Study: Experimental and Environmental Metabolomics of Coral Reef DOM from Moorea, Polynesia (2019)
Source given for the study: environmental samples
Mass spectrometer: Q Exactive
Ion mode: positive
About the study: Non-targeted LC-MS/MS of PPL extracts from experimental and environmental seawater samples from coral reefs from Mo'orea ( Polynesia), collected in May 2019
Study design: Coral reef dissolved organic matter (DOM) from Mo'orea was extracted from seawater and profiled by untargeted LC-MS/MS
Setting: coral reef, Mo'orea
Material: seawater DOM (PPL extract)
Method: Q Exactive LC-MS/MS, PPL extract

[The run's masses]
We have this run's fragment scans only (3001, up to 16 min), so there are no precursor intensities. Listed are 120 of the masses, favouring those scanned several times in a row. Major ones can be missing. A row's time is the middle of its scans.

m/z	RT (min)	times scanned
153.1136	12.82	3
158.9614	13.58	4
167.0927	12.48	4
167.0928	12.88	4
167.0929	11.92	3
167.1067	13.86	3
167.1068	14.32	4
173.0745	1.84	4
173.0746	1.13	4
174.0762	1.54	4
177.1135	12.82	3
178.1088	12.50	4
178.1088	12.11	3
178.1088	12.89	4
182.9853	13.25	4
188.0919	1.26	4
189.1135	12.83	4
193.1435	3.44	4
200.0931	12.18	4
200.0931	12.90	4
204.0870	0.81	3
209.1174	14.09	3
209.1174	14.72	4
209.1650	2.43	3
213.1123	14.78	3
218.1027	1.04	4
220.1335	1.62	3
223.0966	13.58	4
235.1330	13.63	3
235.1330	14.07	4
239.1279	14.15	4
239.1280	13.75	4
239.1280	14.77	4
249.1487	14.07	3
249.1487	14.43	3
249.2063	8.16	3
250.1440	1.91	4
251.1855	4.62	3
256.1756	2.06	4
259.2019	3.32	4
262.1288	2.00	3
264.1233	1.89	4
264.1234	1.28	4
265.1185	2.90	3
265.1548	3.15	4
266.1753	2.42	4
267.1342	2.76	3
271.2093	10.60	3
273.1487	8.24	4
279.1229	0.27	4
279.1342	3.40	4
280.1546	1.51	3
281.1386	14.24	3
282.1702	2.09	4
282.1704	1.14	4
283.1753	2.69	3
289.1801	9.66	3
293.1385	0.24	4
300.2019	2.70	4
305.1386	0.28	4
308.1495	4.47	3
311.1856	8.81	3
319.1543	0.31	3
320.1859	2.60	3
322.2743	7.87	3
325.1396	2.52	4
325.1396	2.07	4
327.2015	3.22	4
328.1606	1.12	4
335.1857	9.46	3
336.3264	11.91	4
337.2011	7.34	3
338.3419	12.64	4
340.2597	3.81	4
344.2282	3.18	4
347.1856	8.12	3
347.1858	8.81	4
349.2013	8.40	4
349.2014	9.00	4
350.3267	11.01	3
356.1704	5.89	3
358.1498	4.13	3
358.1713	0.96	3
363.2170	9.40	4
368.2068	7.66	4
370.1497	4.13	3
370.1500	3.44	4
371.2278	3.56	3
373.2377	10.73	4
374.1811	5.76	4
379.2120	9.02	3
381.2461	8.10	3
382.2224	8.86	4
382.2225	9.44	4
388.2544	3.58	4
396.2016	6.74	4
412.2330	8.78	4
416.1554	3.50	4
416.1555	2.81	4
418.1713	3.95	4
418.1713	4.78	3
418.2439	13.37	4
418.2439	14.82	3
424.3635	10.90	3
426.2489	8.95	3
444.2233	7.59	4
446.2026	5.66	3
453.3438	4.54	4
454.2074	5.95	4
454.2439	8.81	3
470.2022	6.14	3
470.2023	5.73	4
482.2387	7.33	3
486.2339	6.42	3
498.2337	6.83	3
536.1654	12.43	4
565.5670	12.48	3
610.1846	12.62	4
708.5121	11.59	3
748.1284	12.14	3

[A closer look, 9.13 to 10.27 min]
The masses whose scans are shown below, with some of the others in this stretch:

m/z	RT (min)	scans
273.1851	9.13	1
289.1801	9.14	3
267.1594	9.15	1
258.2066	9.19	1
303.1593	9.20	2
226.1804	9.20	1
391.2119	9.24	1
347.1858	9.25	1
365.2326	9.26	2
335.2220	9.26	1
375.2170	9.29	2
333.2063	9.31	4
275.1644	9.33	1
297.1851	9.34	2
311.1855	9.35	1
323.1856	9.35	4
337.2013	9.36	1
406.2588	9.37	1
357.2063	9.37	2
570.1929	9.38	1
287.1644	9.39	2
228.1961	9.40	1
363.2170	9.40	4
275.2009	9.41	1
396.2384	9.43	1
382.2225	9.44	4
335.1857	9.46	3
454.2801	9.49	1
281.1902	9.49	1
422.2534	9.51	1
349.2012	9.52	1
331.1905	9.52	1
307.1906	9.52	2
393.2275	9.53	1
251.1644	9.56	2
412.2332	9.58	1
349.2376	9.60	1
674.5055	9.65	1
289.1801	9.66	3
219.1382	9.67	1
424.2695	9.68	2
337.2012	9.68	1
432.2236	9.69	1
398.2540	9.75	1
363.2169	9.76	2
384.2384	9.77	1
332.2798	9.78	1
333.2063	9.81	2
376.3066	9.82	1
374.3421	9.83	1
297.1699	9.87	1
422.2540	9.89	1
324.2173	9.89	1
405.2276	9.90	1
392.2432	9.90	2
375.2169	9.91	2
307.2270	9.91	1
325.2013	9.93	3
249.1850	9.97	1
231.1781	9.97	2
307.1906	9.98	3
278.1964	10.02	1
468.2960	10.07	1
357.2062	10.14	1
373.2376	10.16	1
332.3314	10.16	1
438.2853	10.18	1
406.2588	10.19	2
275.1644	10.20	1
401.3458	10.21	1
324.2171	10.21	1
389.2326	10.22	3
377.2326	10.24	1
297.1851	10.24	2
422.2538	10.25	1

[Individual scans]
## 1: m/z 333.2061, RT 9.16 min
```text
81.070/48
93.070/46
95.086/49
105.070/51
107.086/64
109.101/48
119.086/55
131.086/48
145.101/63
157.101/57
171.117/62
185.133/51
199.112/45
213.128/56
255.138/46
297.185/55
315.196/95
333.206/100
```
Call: Ion formula C20H29O4+; adduct and structure open.
Peak assignments:
- 81.070 = C6H9+
- 93.070 = C7H9+
- 95.086 = C7H11+
- 105.070 = C8H9+
- 107.086 = C8H11+
- 109.101 = C8H13+
- 119.086 = C9H11+
- 131.086 = C10H11+
- 157.101 = C12H13+
- 171.117 = C13H15+
- 185.133 = C14H17+
- 199.112 = C14H15O+
- 213.128 = C15H17O+
- 255.138 = C17H19O2+
- 297.185 = C20H25O2+ (loss of 2 H2O)
- 315.196 = C20H27O3+ (loss of H2O)
- 333.206 = C20H29O4+ precursor

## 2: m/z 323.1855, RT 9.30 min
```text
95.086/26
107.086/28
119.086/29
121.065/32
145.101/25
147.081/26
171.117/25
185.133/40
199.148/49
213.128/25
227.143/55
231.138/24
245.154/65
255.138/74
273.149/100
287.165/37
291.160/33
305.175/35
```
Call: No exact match. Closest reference: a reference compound, COC(=O)C1=CC(O)C23OOC1CC2(C)CCC3C(C)C ([M+H]+ 297.1697), shifted by +26.0157 (+C2H2). (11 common, 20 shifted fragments) Formula C18H26O5, [M+H]+. Treat the relationship as a lead only.
Peak assignments:
- 95.086 = C7H11+
- 107.086 = C8H11+
- 119.086 = C9H11+
- 121.065 = C8H9O+
- 147.081 = C10H11O+
- 171.117 = C13H15+
- 185.133 = C14H17+
- 199.148 = C15H19+
- 213.128 = C15H17O+
- 227.143 = C16H19O+
- 231.138 = C15H19O2+ (loss of C3H8O3)
- 245.154 = C16H21O2+ (loss of C2H6O3)
- 255.138 = C17H19O2+
- 273.149 = C17H21O3+
- 291.160 = C17H23O4+ (loss of CH4O)
- 305.175 = C18H25O4+ (loss of H2O)

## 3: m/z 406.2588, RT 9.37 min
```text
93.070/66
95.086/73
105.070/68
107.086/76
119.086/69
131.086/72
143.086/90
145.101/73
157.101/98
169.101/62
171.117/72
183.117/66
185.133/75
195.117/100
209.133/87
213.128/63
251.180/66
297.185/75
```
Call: Ion formula C23H36NO5+; adduct and structure open.
Peak assignments:
- 93.070 = C7H9+
- 95.086 = C7H11+
- 105.070 = C8H9+
- 107.086 = C8H11+
- 119.086 = C9H11+
- 131.086 = C10H11+
- 143.086 = C11H11+
- 157.101 = C12H13+
- 169.101 = C13H13+
- 171.117 = C13H15+
- 183.117 = C14H15+
- 185.133 = C14H17+
- 195.117 = C15H15+
- 209.133 = C16H17+
- 213.128 = C15H17O+
- 297.185 = C20H25O2+

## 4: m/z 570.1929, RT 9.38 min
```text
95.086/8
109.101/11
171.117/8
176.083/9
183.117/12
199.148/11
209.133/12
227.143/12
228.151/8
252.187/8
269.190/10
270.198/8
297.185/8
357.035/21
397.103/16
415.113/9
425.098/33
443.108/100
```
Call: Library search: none. No confident formula. Low-mass fragments fit 171.117 C13H15+, 109.101 C8H13+, 95.086 C7H11+.

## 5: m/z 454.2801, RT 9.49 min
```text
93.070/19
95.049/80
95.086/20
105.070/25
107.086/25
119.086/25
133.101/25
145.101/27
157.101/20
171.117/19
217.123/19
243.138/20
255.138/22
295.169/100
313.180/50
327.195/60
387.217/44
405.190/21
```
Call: Ion C24H40NO7+, likely [M+NH4]+ of C24H36O7; structure open.
Peak assignments:
- 93.070 = C7H9+
- 95.049 = C6H7O+
- 95.086 = C7H11+
- 105.070 = C8H9+
- 107.086 = C8H11+
- 119.086 = C9H11+
- 157.101 = C12H13+
- 171.117 = C13H15+
- 217.123 = C14H17O2+
- 243.138 = C16H19O2+
- 327.195 = C21H27O3+
- 387.217 = C23H31O5+

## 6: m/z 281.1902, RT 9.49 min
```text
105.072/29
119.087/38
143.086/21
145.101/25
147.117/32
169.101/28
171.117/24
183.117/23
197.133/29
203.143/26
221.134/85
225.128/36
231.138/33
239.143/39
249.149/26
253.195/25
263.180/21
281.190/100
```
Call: Ion formula C20H25O+; adduct and structure open.
Peak assignments:
- 143.086 = C11H11+
- 147.117 = C11H15+
- 169.101 = C13H13+
- 171.117 = C13H15+
- 183.117 = C14H15+ (loss of C6H10O)
- 197.133 = C15H17+ (loss of C5H8O)
- 203.143 = C14H19O+ (loss of C6H6)
- 225.128 = C16H17O+ (loss of C4H8)
- 239.143 = C17H19O+ (loss of C3H6)
- 253.195 = C19H25+ (loss of CO)
- 263.180 = C20H23+ (loss of H2O)
- 281.190 = C20H25O+ precursor

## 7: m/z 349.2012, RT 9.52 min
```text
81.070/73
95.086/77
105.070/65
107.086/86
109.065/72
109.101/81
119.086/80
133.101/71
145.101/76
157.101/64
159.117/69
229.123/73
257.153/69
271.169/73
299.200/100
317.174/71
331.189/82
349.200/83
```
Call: Ion C20H29O5+, likely [M+H]+ of C20H28O5; structure open.
Peak assignments:
- 81.070 = C6H9+
- 95.086 = C7H11+
- 105.070 = C8H9+
- 107.086 = C8H11+
- 109.065 = C7H9O+
- 109.101 = C8H13+
- 119.086 = C9H11+
- 157.101 = C12H13+
- 159.117 = C12H15+
- 229.123 = C15H17O2+
- 349.200 = C20H29O5+ precursor
Possible structures for C20H28O5 [M+H]+ (probability):
- CC(C)C12C=C3C(O)CC4C5(C)CCC(OC5=O)C4(C)C3(CC1)OO2 6%
- CC1=CC(OO)CC(C)=CC2OC(=O)C(C)=C2CCC2(C)OC2CC1 4%
- CC1=CC(=O)CC(C)CC2OC(=O)C(C)=C3CCC(C)(CC1)C32OO 4%
- not listed 86%

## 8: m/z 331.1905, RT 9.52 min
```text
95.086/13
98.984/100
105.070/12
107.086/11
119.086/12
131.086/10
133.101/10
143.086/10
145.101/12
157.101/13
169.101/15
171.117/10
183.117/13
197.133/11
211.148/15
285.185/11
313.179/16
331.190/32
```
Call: Comes out with scan 7, and the two masses fit one molecule, C20H28O5, as [M+H]+ there and [M+H-H2O]+ here. So this ion is probably C20H27O4+.
Peak assignments:
- 95.086 = C7H11+
- 105.070 = C8H9+
- 107.086 = C8H11+
- 119.086 = C9H11+
- 131.086 = C10H11+
- 143.086 = C11H11+
- 157.101 = C12H13+
- 169.101 = C13H13+
- 171.117 = C13H15+
- 183.117 = C14H15+
- 197.133 = C15H17+
- 211.148 = C16H19+
- 285.185 = C19H25O2+ (loss of CH2O2)
- 313.179 = C20H25O3+ (loss of H2O)
- 331.190 = C20H27O4+ precursor
Possible structures (probability):
- CC(C)C12C=C3C(O)CC4C5(C)CCC(OC5=O)C4(C)C3(CC1)OO2 as [M+H-H2O]+ 6%
- C=C1C2CCC3(C4CC5C6(C)CCCC5(C(OC6=O)O4)C3C2)C1O as [M+H]+ 5%
- not listed 89%

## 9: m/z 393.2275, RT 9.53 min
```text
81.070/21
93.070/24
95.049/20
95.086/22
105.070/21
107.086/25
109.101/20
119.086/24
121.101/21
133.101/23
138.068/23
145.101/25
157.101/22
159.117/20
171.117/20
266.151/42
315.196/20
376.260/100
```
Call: Ion C22H33O6+, likely [M+H]+ of C22H32O6; structure open.
Peak assignments:
- 81.070 = C6H9+
- 93.070 = C7H9+
- 95.049 = C6H7O+
- 95.086 = C7H11+
- 105.070 = C8H9+
- 107.086 = C8H11+
- 109.101 = C8H13+
- 119.086 = C9H11+
- 121.101 = C9H13+
- 138.068 = C8H10O2+•
- 157.101 = C12H13+
- 159.117 = C12H15+
- 171.117 = C13H15+
- 266.151 = C15H22O4+•
- 315.196 = C20H27O3+ (loss of C2H6O3)

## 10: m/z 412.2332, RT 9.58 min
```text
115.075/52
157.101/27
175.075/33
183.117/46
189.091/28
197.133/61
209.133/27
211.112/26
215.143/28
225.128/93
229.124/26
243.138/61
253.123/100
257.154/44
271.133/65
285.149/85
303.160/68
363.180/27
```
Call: Ion C21H34NO7+, likely [M+NH4]+ of C21H30O7; structure open.
Peak assignments:
- 115.075 = C6H11O2+
- 157.101 = C12H13+
- 175.075 = C11H11O2+
- 183.117 = C14H15+
- 189.091 = C12H13O2+
- 197.133 = C15H17+
- 209.133 = C16H17+
- 211.112 = C15H15O+
- 215.143 = C15H19O+
- 225.128 = C16H17O+
- 285.149 = C18H21O3+
- 303.160 = C18H23O4+
- 363.180 = C20H27O6+

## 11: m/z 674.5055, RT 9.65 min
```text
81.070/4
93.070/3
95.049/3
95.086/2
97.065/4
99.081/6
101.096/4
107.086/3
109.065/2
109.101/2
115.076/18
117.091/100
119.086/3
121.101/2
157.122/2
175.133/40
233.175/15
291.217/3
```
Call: [M+NH4]+ of C33H68O12; best candidate, uncertain: PPG (11), CC(O)COC(C)COC(C)COC(C)COC(C)COC(C)COC(C)COC(C)COC(C)COC(C)COC(C)CO.
Peak assignments:
- 99.081 = C6H11O+
- 115.076 = C6H11O2+
- 117.091 = C6H13O2+
- 175.133 = C9H19O3+
- 233.175 = C12H25O4+
Possible structures for C33H68O12 [M+NH4]+ (probability):
- PPG (11), CC(O)COC(C)COC(C)COC(C)COC(C)COC(C)COC(C)COC(C)COC(C)COC(C)COC(C)CO 68%
- not listed 32%

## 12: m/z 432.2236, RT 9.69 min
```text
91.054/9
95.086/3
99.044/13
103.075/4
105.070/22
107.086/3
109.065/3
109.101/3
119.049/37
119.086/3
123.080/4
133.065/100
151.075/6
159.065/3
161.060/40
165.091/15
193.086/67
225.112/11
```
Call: Tentative composition C21H30N5O5+. This spectrum alone may not be enough to confirm it.
Peak assignments:
- 91.054 = C7H7+
- 99.044 = C5H7O2+
- 105.070 = C8H9+
- 119.049 = C8H7O+
- 123.080 = C8H11O+
- 133.065 = C9H9O+
- 151.075 = C9H11O2+
- 161.060 = C10H9O2+
- 165.091 = C10H13O2+
- 193.086 = C11H13O3+
- 225.112 = C12H17O4+

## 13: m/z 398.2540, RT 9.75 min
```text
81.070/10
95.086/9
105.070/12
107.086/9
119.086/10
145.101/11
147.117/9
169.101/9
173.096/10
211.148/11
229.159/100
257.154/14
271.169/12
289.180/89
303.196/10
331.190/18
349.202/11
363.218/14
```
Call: Ion C21H36NO6+, likely [M+NH4]+ of C21H32O6; structure open.
Peak assignments:
- 81.070 = C6H9+
- 95.086 = C7H11+
- 105.070 = C8H9+
- 107.086 = C8H11+
- 119.086 = C9H11+
- 147.117 = C11H15+
- 169.101 = C13H13+
- 173.096 = C12H13O+
- 211.148 = C16H19+
- 271.169 = C18H23O2+
- 289.180 = C18H25O3+
- 303.196 = C19H27O3+
- 331.190 = C20H27O4+
- 349.202 = C20H29O5+
- 363.218 = C21H31O5+ (loss of H2O + NH3)

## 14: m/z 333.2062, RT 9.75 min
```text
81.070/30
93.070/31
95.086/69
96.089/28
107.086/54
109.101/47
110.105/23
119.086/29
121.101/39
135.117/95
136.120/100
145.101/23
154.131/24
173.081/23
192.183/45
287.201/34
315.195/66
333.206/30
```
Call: Ion C20H29O4+, likely [M+H]+ of C20H28O4; structure open.
Peak assignments:
- 81.070 = C6H9+
- 93.070 = C7H9+
- 95.086 = C7H11+
- 107.086 = C8H11+
- 109.101 = C8H13+
- 119.086 = C9H11+
- 121.101 = C9H13+
- 135.117 = C10H15+
- 173.081 = C8H13O4+
- 287.201 = C19H27O2+ (loss of CH2O2)
- 315.195 = C20H27O3+ (loss of H2O)
- 333.206 = C20H29O4+ precursor

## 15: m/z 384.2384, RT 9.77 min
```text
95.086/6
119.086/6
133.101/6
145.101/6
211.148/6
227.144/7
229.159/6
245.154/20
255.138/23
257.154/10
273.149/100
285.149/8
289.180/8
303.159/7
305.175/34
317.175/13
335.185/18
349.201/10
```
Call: Tentative composition C20H34NO6+.
Peak assignments:
- 95.086 = C7H11+
- 119.086 = C9H11+
- 211.148 = C16H19+
- 255.138 = C17H19O2+
- 257.154 = C17H21O2+
- 273.149 = C17H21O3+
- 285.149 = C18H21O3+
- 289.180 = C18H25O3+
- 303.159 = C18H23O4+
- 305.175 = C18H25O4+
- 317.175 = C19H25O4+
- 335.185 = C19H27O5+
- 349.201 = C20H29O5+ (loss of H2O + NH3)

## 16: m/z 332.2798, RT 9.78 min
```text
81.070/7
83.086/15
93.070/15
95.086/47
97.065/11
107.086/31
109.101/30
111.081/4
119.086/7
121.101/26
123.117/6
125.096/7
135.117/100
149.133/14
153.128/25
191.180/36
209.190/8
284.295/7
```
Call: Ion C18H38NO4+, likely [M+NH4]+ of C18H34O4; structure open.
Peak assignments:
- 81.070 = C6H9+
- 83.086 = C6H11+
- 93.070 = C7H9+
- 95.086 = C7H11+
- 97.065 = C6H9O+
- 107.086 = C8H11+
- 109.101 = C8H13+
- 111.081 = C7H11O+
- 119.086 = C9H11+
- 121.101 = C9H13+
- 123.117 = C9H15+
- 125.096 = C8H13O+
- 135.117 = C10H15+
- 149.133 = C11H17+
- 153.128 = C10H17O+
Possible structures for C18H34O4 [M+NH4]+ (probability):
- CC(C)CC(C)(C#CC(C)(CC(C)C)OCCO)OCCO 29%
- not listed 71%

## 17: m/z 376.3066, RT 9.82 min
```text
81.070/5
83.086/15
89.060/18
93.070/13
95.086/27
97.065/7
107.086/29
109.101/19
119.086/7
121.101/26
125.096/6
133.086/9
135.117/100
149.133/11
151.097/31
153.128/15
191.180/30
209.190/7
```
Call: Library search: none. Candidate ion formulas, none certain: C20H42NO5+, score 0.52. Assuming C20H42NO5+: fragments: 191.180 C14H23+, 153.128 C10H17O+, 151.097 C6H15O4+, 149.133 C11H17+, 135.117 C10H15+, 125.096 C8H13O+, 121.101 C9H13+, 119.086 C9H11+, 109.101 C8H13+, 107.086 C8H11+, 97.065 C6H9O+, 95.086 C7H11+, 93.070 C7H9+, 83.086 C6H11+, 81.070 C6H9+.

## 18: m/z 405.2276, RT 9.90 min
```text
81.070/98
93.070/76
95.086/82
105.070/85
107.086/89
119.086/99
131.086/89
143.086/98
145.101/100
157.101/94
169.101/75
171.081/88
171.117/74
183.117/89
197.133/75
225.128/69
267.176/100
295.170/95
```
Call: Ion C23H33O6+, likely [M+H]+ of C23H32O6; structure open.
Peak assignments:
- 81.070 = C6H9+
- 93.070 = C7H9+
- 95.086 = C7H11+
- 105.070 = C8H9+
- 107.086 = C8H11+
- 119.086 = C9H11+
- 131.086 = C10H11+
- 143.086 = C11H11+
- 157.101 = C12H13+
- 169.101 = C13H13+
- 171.081 = C12H11O+
- 171.117 = C13H15+
- 183.117 = C14H15+
- 197.133 = C15H17+
- 225.128 = C16H17O+
- 267.176 = C19H23O+
- 295.170 = C20H23O2+

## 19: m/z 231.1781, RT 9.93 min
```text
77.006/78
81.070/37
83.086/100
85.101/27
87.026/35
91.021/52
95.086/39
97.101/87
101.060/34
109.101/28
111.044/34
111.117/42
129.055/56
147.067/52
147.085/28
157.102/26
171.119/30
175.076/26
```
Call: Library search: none. Candidate ion formulas, none certain: C13H27OS+, score 0.49. Low-mass fragments fit 111.117 C8H15+, 97.101 C7H13+, 85.101 C6H13+, 83.086 C6H11+.

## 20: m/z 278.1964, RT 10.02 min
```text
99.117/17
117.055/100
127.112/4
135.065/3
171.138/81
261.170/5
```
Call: Ion C13H28NO5+, likely [M+NH4]+ of C13H24O5; structure open.
Peak assignments:
- 99.117 = C7H15+
- 117.055 = C5H9O3+
- 127.112 = C8H15O+
- 171.138 = C10H19O2+
- 261.170 = C13H25O5+ (loss of NH3)

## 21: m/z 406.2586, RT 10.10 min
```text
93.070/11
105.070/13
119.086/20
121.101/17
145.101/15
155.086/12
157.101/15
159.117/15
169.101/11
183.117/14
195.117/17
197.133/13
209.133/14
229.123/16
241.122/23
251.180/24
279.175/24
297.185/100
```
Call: Ion C23H36NO5+, likely [M+NH4]+ of C23H32O5; structure open.
Peak assignments:
- 93.070 = C7H9+
- 105.070 = C8H9+
- 119.086 = C9H11+
- 121.101 = C9H13+
- 155.086 = C12H11+
- 157.101 = C12H13+
- 159.117 = C12H15+
- 169.101 = C13H13+
- 183.117 = C14H15+
- 195.117 = C15H15+
- 197.133 = C15H17+
- 209.133 = C16H17+
- 229.123 = C15H17O2+
- 279.175 = C20H23O+
- 297.185 = C20H25O2+

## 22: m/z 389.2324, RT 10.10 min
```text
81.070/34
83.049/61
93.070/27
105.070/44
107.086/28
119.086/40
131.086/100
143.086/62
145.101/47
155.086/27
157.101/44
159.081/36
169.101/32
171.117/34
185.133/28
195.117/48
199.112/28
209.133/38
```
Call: Elutes with scan 21, and the two masses fit one molecule, C23H32O5, as [M+NH4]+ there and [M+H]+ here. That would make the ion C23H33O5+.
Peak assignments:
- 81.070 = C6H9+
- 83.049 = C5H7O+
- 93.070 = C7H9+
- 105.070 = C8H9+
- 107.086 = C8H11+
- 119.086 = C9H11+
- 131.086 = C10H11+
- 143.086 = C11H11+
- 155.086 = C12H11+
- 157.101 = C12H13+
- 159.081 = C11H11O+
- 169.101 = C13H13+
- 171.117 = C13H15+
- 185.133 = C14H17+
- 195.117 = C15H15+
- 199.112 = C14H15O+
- 209.133 = C16H17+

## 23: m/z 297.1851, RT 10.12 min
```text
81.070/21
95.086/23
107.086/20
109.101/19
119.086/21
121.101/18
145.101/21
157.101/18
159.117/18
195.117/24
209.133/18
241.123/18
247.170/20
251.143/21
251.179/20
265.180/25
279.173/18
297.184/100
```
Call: Ion formula C20H25O2+; adduct and structure open.
Peak assignments:
- 81.070 = C6H9+
- 95.086 = C7H11+
- 107.086 = C8H11+
- 109.101 = C8H13+
- 119.086 = C9H11+
- 121.101 = C9H13+
- 157.101 = C12H13+
- 159.117 = C12H15+
- 195.117 = C15H15+
- 209.133 = C16H17+ (loss of C4H8O2)
- 241.123 = C16H17O2+ (loss of C4H8)
- 247.170 = C16H23O2+ (loss of C4H2)
- 251.143 = C18H19O+ (loss of C2H6O)
- 251.179 = C19H23+ (loss of CH2O2)
- 297.184 = C20H25O2+ precursor

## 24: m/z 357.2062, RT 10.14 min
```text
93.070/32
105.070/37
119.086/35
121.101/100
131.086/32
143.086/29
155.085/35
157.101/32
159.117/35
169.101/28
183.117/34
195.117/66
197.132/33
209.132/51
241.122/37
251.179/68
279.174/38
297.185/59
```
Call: Ion formula C22H29O4+; adduct and structure open.
Peak assignments:
- 93.070 = C7H9+
- 105.070 = C8H9+
- 119.086 = C9H11+
- 121.101 = C9H13+
- 131.086 = C10H11+
- 143.086 = C11H11+
- 155.085 = C12H11+
- 157.101 = C12H13+
- 159.117 = C12H15+
- 169.101 = C13H13+
- 183.117 = C14H15+
- 195.117 = C15H15+
- 197.132 = C15H17+
- 209.132 = C16H17+
- 241.122 = C16H17O2+
- 251.179 = C19H23+
- 279.174 = C20H23O+ (loss of C2H6O3)
- 297.185 = C20H25O2+ (loss of C2H4O2)

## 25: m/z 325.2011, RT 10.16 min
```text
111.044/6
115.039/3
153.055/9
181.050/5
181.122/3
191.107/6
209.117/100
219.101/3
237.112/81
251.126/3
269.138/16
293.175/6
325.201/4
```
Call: Tentative composition C18H29O5+.
Peak assignments:
- 111.044 = C6H7O2+
- 153.055 = C8H9O3+
- 181.050 = C9H9O4+
- 191.107 = C12H15O2+
- 209.117 = C12H17O3+
- 237.112 = C13H17O4+ (loss of C5H12O)
- 269.138 = C14H21O5+ (loss of C4H8)
- 293.175 = C17H25O4+ (loss of CH4O)
- 325.201 = C18H29O5+ precursor

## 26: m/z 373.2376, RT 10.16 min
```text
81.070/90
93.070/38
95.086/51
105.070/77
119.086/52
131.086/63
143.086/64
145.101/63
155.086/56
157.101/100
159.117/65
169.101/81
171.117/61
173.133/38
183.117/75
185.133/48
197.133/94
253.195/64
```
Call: Ion formula C23H33O4+; adduct and structure open.
Peak assignments:
- 81.070 = C6H9+
- 93.070 = C7H9+
- 95.086 = C7H11+
- 105.070 = C8H9+
- 119.086 = C9H11+
- 131.086 = C10H11+
- 143.086 = C11H11+
- 155.086 = C12H11+
- 157.101 = C12H13+
- 159.117 = C12H15+
- 169.101 = C13H13+
- 171.117 = C13H15+
- 173.133 = C13H17+
- 183.117 = C14H15+
- 185.133 = C14H17+
- 197.133 = C15H17+
- 253.195 = C19H25+

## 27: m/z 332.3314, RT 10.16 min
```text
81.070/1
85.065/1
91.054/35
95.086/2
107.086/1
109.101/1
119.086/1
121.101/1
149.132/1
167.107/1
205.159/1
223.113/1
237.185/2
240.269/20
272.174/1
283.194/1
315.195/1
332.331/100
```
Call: [M]+ of C23H42N: Benzyl-dimethyl-tetradecylammonium, CCCCCCCCCCCCCC[N+](C)(C)Cc1ccccc1, or an isomer much like it.
Peak assignments:
- 91.054 = C7H7+
- 95.086 = C7H11+
- 240.269 = C16H34N+ (loss of C7H8)
- 332.331 = C23H42N+ precursor

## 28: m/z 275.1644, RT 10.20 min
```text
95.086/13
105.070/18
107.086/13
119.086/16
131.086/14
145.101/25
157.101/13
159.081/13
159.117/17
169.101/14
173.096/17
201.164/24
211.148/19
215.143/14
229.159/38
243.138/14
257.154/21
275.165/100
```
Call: Ion formula C17H23O3+; adduct and structure open.
Peak assignments:
- 95.086 = C7H11+
- 105.070 = C8H9+
- 107.086 = C8H11+
- 119.086 = C9H11+
- 131.086 = C10H11+
- 157.101 = C12H13+
- 159.081 = C11H11O+
- 159.117 = C12H15+
- 169.101 = C13H13+
- 173.096 = C12H13O+
- 201.164 = C15H21+ (loss of C2H2O3)
- 211.148 = C16H19+ (loss of CH2O2 + H2O)
- 215.143 = C15H19O+ (loss of C2H4O2)
- 229.159 = C16H21O+ (loss of CH2O2)
- 243.138 = C16H19O2+ (loss of CH4O)
- 257.154 = C17H21O2+ (loss of H2O)
- 275.165 = C17H23O3+ precursor

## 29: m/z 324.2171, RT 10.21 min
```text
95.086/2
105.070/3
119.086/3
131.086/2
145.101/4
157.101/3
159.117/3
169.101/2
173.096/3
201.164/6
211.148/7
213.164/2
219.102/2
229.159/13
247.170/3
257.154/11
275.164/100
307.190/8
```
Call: Ion formula C18H30NO4+; adduct and structure open.
Peak assignments:
- 201.164 = C15H21+
- 211.148 = C16H19+
- 229.159 = C16H21O+
- 257.154 = C17H21O2+
- 275.164 = C17H23O3+
- 307.190 = C18H27O4+ (loss of NH3)

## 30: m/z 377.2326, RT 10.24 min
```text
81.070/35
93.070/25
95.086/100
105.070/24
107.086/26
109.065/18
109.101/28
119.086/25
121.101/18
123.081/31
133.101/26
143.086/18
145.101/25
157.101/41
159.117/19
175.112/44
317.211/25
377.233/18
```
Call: Ion formula C22H33O5+; adduct and structure open.
Peak assignments:
- 81.070 = C6H9+
- 93.070 = C7H9+
- 95.086 = C7H11+
- 105.070 = C8H9+
- 107.086 = C8H11+
- 109.065 = C7H9O+
- 109.101 = C8H13+
- 119.086 = C9H11+
- 121.101 = C9H13+
- 123.081 = C8H11O+
- 143.086 = C11H11+
- 157.101 = C12H13+
- 159.117 = C12H15+
- 175.112 = C12H15O+
- 317.211 = C20H29O3+ (loss of C2H4O2)
- 377.233 = C22H33O5+ precursor

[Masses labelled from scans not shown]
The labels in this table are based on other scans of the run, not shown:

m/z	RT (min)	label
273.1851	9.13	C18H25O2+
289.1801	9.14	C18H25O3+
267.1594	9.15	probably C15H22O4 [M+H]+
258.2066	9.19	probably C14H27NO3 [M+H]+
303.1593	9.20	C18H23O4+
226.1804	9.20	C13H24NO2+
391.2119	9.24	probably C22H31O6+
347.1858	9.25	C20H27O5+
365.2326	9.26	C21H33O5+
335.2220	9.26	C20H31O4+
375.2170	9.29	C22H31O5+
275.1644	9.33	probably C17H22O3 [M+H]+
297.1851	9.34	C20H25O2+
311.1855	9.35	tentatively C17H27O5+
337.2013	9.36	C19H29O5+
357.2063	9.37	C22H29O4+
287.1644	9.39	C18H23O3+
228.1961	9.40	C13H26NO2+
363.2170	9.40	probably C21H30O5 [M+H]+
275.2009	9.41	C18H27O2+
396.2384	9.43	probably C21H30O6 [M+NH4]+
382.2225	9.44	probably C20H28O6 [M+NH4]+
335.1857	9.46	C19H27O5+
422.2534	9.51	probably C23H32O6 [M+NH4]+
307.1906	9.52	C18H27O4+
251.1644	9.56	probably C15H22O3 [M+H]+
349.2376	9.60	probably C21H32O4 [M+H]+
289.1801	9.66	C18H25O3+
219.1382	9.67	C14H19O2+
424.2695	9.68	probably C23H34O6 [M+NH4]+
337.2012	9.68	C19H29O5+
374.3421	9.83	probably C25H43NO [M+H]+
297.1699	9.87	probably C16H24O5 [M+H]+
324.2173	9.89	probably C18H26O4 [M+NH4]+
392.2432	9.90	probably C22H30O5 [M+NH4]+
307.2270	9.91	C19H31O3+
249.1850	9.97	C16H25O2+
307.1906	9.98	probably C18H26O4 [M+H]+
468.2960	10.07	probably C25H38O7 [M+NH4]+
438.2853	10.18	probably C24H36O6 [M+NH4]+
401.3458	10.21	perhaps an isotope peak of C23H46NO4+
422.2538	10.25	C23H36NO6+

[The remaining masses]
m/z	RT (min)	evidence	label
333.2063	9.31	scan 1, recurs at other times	C20H29O4+ (perhaps background, or a peak's tail)
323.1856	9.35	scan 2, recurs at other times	probably C18H26O5 [M+H]+ (perhaps background, or a peak's tail)
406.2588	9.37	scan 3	C23H36NO5+
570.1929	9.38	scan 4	unknown
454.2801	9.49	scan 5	probably C24H36O7 [M+NH4]+
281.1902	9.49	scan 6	C20H25O+
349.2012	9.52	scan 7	probably C20H28O5 [M+H]+
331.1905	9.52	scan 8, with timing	probably [M+H-H2O]+ of the molecule that gives 349.2012 (C20H28O5)
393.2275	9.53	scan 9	probably C22H32O6 [M+H]+
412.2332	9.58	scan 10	probably C21H30O7 [M+NH4]+
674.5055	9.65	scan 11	tentatively PPG (11), C33H68O12 [M+NH4]+, usually a lab contaminant
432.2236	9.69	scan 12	tentatively C21H30N5O5+
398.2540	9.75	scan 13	probably C21H32O6 [M+NH4]+
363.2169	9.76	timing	probably [M+H-H2O]+ of the molecule that gives 398.2540 (C21H32O6)
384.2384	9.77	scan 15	tentatively C20H34NO6+
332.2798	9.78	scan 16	probably C18H34O4 [M+NH4]+
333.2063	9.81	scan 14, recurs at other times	probably C20H28O4 [M+H]+ (perhaps background, or a peak's tail)
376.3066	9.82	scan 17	unknown
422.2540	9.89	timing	probably [M+NH4]+ of the molecule that gives 405.2276 (C23H32O6)
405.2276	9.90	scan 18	probably C23H32O6 [M+H]+
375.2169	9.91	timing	probably [M+H]+ of the molecule that gives 392.2432 (C22H30O5)
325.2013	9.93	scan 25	tentatively C18H29O5+
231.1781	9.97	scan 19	unknown
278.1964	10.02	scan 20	probably C13H24O5 [M+NH4]+
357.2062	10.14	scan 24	C22H29O4+
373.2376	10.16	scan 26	C23H33O4+
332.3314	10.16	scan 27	Benzyl-dimethyl-tetradecylammonium or an isomer, C23H42N [M]+, usually a lab contaminant
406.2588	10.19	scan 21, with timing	probably [M+NH4]+ of the molecule that gives 389.2326 (C23H32O5)
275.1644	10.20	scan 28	C17H23O3+
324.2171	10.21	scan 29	C18H30NO4+
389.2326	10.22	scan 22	probably C23H32O5 [M+H]+
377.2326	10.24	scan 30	C22H33O5+
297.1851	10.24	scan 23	C20H25O2+

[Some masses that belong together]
- At 9.52 min, 2 masses probably come from one molecule, C20H28O5: 349.2012 [M+H]+ and 331.1905 [M+H-H2O]+.
- At 9.75 min, 2 masses probably come from one molecule, C21H32O6: 398.2540 [M+NH4]+ and 363.2169 [M+H-H2O]+.
- At 9.90 min, 2 masses probably come from one molecule, C23H32O6: 405.2276 [M+H]+ and 422.2540 [M+NH4]+.
- At 9.90 min, 2 masses probably come from one molecule, C22H30O5: 392.2432 [M+NH4]+ and 375.2169 [M+H]+.
- At 10.22 min, 2 masses probably come from one molecule, C23H32O5: 389.2326 [M+H]+ and 406.2588 [M+NH4]+.